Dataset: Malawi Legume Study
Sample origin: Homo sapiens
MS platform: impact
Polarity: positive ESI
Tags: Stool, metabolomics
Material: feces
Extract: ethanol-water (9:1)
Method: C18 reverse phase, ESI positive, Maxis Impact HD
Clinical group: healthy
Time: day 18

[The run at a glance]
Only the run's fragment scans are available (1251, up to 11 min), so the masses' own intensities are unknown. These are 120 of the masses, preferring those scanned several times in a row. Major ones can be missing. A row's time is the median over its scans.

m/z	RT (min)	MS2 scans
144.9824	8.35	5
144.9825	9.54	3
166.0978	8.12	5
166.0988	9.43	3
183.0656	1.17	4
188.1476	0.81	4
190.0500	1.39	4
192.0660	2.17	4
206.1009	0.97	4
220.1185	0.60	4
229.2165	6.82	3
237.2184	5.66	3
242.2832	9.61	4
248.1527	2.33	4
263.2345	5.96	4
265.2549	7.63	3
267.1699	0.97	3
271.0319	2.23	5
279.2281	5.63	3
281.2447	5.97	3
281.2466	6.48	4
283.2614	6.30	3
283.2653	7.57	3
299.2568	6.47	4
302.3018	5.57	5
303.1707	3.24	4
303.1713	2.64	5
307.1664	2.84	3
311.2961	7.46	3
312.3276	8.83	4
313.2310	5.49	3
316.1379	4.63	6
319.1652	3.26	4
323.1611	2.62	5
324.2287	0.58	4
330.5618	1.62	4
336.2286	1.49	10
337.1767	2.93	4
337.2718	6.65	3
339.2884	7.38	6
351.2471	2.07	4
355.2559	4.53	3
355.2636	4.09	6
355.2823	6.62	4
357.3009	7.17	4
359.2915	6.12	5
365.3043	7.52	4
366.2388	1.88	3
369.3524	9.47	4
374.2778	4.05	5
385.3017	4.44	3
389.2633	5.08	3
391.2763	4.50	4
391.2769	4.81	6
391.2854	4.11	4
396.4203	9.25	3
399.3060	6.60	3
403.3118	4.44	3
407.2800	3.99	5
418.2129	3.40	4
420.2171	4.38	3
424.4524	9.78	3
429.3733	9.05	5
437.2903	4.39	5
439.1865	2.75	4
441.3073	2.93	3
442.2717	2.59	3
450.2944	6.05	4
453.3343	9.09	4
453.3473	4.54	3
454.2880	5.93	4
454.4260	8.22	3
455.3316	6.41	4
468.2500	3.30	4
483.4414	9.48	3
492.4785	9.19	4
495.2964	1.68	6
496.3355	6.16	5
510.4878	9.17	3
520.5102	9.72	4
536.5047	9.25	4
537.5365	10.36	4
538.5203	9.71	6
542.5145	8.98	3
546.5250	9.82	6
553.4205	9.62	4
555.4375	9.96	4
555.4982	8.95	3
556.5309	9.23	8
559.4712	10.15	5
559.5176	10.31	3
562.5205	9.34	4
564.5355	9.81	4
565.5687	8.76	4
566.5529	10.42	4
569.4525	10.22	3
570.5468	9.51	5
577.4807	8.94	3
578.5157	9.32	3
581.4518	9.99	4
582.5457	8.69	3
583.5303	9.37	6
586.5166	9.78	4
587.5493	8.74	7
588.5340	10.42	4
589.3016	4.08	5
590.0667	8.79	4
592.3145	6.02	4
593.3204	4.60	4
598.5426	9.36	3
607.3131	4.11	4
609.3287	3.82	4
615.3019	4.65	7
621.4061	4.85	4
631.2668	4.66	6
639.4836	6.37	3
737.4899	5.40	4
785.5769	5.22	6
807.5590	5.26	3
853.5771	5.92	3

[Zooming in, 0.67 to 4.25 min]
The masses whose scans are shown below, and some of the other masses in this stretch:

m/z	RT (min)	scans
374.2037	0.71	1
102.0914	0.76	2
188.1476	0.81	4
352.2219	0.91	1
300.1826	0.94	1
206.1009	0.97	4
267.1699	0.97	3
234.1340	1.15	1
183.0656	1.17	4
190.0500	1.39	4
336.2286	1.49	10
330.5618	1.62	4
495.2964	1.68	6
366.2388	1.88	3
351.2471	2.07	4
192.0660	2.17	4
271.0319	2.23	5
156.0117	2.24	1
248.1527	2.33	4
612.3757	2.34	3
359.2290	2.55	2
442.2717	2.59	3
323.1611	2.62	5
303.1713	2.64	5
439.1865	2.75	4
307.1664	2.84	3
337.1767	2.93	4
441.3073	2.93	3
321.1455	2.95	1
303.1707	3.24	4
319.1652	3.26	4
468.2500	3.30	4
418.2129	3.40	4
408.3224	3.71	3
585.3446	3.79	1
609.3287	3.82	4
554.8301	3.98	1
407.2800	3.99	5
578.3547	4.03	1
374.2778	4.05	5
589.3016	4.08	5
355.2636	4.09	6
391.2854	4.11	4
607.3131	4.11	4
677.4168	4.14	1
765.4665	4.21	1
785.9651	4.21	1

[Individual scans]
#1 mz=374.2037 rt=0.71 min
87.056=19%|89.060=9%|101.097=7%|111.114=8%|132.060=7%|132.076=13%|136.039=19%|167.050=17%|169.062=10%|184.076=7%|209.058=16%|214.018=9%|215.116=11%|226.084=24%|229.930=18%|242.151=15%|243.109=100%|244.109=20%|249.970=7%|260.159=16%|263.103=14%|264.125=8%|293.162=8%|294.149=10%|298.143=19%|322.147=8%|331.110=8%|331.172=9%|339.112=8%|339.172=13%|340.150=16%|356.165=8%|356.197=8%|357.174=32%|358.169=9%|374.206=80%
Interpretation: Peaks explained: 357.174 C15H25N4O6+, 243.109 C9H15N4O4+. Best ion formula, uncertain: C15H28N5O6+.
Candidates for C15H27N5O6 [M+H]+, with the chance of each:
Asn-Gln-Leu, CC(C)CC(NC(=O)C(CCC(N)=O)NC(=O)C(N)CC(N)=O)C(=O)O 0.14
Asn-Gln-Ile, CCC(C)C(NC(=O)C(CCC(N)=O)NC(=O)C(N)CC(N)=O)C(=O)O 0.06
not listed 0.80

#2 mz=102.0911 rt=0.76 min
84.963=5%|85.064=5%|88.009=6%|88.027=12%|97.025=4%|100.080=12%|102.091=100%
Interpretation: Ion formula C5H12NO+; adduct and structure open. This scan alone may not settle the call.

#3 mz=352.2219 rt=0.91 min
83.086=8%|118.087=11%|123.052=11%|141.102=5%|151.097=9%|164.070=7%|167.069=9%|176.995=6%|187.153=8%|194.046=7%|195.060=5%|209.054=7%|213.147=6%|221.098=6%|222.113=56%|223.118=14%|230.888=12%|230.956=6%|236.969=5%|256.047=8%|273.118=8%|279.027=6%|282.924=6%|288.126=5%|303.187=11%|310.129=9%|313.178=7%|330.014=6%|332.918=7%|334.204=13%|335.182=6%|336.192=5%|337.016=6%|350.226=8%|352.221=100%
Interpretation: Low-mass fragments fit 118.087 C5H12NO2+, 83.086 C6H11+.

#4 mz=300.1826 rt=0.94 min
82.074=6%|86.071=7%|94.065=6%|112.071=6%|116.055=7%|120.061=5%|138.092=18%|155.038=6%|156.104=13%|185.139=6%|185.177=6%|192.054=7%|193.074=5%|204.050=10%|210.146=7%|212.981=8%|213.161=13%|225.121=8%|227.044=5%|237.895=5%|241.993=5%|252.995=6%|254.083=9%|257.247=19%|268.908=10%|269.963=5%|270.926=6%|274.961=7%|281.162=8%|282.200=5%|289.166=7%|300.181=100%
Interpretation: Ion formula C15H26NO5+; adduct and structure open. This scan alone may not settle the call.

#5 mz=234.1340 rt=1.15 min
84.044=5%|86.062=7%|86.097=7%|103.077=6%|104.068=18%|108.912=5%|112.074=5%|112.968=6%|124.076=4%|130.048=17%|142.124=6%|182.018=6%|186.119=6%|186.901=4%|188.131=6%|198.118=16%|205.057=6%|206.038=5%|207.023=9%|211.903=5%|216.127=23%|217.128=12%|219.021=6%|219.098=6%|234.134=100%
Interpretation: Ion C10H20NO5+, likely [M+H]+ of C10H19NO5; structure open.

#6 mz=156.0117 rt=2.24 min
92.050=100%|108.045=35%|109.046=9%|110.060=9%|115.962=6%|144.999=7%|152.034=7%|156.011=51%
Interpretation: Fragments: 108.045 C6H6NO+, 92.050 C6H6N+. [M+H-H2O]+ of C6H7NO3S, probably Sulfanilic acid, Nc1ccc(S(=O)(=O)O)cc1.
Candidates for C6H7NO3S [M+H-H2O]+, with the chance of each:
Sulfanilic acid, Nc1ccc(S(=O)(=O)O)cc1 0.85
not listed 0.15

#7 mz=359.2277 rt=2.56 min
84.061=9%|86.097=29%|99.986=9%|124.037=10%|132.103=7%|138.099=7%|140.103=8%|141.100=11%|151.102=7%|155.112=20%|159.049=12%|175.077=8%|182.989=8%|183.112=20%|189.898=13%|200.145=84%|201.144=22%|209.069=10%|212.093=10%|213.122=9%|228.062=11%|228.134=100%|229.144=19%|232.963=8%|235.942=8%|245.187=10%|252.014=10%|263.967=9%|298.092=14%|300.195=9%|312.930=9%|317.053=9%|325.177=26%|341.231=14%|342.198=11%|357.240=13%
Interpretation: Ranked ion formulas (unconfirmed): C16H31N4O5+, score 0.19. Low-mass fragments fit 132.103 C6H14NO2+, 86.097 C5H12N+. Possible markers: 86.097 (leucine or isoleucine immonium).

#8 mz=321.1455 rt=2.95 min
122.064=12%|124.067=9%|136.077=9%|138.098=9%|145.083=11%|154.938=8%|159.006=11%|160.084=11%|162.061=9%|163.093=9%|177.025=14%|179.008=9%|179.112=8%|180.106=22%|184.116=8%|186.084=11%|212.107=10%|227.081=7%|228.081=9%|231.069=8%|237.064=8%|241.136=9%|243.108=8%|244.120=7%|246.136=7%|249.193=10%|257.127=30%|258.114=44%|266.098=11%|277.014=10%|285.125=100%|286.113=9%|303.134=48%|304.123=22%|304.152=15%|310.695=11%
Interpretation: Best ion formula, uncertain: C16H21N2O5+.

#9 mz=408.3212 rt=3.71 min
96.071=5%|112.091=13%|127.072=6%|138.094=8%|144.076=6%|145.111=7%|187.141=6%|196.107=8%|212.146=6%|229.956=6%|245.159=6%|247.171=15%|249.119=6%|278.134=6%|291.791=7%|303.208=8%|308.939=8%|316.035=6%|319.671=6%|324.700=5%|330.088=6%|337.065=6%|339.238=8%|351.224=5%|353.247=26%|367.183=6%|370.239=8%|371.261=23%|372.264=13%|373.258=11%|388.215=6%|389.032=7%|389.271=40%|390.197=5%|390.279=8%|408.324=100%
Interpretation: Best ion formula, uncertain: C23H42N3O3+. This scan alone may not settle the call.

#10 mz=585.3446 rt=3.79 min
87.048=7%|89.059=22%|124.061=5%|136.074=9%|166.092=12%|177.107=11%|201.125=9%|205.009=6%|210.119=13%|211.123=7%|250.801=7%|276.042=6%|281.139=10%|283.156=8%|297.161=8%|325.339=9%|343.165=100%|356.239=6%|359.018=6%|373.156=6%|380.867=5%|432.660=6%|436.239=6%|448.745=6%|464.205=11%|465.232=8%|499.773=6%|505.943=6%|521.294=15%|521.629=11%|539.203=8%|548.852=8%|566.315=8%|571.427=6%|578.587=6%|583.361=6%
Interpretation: Best ion formula, uncertain: C27H53O13+. This scan alone may not settle the call. Much of the strong signal is not assigned to this ion.

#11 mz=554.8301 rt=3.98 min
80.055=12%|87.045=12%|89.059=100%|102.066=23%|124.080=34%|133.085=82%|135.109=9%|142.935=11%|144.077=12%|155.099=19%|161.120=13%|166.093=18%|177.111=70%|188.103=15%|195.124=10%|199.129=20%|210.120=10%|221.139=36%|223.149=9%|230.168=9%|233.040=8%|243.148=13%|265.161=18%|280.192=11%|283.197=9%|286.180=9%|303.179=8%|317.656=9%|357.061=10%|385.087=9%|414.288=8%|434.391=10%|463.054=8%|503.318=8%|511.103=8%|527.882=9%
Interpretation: Low-mass fragments fit 89.059 C4H9O2+, 87.045 C4H7O2+. Possible markers: 89.059 (polyethylene glycol unit).

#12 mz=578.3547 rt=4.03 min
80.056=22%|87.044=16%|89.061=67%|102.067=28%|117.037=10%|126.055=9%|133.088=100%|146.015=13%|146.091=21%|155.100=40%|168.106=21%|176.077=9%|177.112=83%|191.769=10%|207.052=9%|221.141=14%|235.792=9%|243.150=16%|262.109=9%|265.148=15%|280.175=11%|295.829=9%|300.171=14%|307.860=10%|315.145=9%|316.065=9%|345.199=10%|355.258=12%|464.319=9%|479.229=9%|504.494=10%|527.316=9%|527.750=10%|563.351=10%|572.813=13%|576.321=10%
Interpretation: Low-mass fragments fit 146.091 C5H12N3O2+, 89.061 C4H9O2+, 87.044 C4H7O2+. Possible markers: 89.061 (polyethylene glycol unit).

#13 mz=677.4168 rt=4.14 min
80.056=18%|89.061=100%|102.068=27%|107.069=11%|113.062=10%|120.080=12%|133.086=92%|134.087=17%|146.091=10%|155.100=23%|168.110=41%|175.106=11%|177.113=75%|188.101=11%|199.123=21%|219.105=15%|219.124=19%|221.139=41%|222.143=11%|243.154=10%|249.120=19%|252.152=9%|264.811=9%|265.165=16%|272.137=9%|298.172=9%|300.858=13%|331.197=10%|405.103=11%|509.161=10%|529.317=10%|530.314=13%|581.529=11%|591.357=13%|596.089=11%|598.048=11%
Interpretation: Low-mass fragments fit 107.069 C4H11O3+, 89.061 C4H9O2+. Possible markers: 89.061 (polyethylene glycol unit).

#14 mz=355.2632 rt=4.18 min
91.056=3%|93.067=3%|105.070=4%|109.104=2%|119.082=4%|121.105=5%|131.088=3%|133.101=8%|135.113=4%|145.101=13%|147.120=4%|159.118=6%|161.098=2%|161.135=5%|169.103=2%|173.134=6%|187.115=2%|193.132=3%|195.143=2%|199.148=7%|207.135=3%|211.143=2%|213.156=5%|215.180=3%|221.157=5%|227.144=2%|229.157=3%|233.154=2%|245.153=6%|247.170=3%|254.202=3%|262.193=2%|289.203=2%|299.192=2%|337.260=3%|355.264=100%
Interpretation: Ion formula C24H35O2+; adduct and structure open.

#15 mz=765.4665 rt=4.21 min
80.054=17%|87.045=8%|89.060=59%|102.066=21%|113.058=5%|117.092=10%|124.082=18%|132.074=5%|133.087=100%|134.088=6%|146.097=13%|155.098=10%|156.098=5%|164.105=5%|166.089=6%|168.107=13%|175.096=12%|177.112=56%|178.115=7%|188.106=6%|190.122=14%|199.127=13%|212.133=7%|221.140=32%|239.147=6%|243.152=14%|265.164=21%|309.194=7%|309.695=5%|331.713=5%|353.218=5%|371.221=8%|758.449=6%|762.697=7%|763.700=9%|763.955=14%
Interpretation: Low-mass fragments fit 146.097 C10H12N+, 117.092 C6H13O2+, 89.060 C4H9O2+, 87.045 C4H7O2+. Possible markers: 89.060 (polyethylene glycol unit).

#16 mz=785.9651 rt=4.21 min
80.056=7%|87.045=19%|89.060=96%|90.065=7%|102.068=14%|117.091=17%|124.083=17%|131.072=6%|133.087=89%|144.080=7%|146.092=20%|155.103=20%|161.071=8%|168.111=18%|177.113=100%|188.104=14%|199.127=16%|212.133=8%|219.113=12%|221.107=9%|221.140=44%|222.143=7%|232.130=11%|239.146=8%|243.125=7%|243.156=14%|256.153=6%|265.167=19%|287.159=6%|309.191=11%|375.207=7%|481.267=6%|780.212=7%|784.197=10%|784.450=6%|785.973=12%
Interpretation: Low-mass fragments fit 89.060 C4H9O2+, 87.045 C4H7O2+. Possible markers: 89.060 (polyethylene glycol unit).

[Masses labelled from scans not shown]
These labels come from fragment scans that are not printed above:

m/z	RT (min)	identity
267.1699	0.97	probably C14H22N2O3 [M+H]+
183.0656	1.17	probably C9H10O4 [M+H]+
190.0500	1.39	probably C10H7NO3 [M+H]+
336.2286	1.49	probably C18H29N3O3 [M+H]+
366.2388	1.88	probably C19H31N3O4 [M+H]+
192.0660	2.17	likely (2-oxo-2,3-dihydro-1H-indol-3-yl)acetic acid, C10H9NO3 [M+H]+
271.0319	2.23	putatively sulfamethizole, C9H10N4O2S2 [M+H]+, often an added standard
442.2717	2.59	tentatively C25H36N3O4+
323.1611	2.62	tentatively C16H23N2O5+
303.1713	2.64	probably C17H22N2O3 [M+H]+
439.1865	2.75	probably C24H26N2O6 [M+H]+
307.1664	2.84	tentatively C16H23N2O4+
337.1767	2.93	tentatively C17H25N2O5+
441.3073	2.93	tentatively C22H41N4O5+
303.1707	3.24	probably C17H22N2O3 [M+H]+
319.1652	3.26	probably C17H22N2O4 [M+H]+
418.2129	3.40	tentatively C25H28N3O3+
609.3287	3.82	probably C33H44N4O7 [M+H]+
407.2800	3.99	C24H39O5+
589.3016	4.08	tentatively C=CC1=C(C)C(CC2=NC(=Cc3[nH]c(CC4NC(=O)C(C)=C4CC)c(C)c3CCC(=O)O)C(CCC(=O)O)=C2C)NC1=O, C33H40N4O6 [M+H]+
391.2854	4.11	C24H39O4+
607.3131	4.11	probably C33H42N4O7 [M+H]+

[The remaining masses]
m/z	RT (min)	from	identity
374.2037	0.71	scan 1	tentatively C15H28N5O6+
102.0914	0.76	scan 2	probably C5H12NO+
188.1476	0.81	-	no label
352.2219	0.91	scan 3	no label
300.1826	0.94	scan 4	probably C15H26NO5+
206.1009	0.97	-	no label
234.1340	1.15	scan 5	probably C10H19NO5 [M+H]+
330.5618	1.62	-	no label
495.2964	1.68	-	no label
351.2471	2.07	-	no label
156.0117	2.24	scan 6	likely Sulfanilic acid, C6H7NO3S [M+H-H2O]+, usually a lab contaminant
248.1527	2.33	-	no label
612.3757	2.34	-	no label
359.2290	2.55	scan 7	no label
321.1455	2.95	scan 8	tentatively C16H21N2O5+
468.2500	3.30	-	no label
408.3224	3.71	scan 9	tentatively C23H42N3O3+
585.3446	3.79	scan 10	tentatively C27H53O13+ (the spectrum may be mixed)
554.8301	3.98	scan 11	no label
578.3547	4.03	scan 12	no label
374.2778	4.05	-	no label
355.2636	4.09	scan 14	C24H35O2+
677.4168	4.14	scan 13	no label
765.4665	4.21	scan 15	no label
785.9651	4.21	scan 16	no label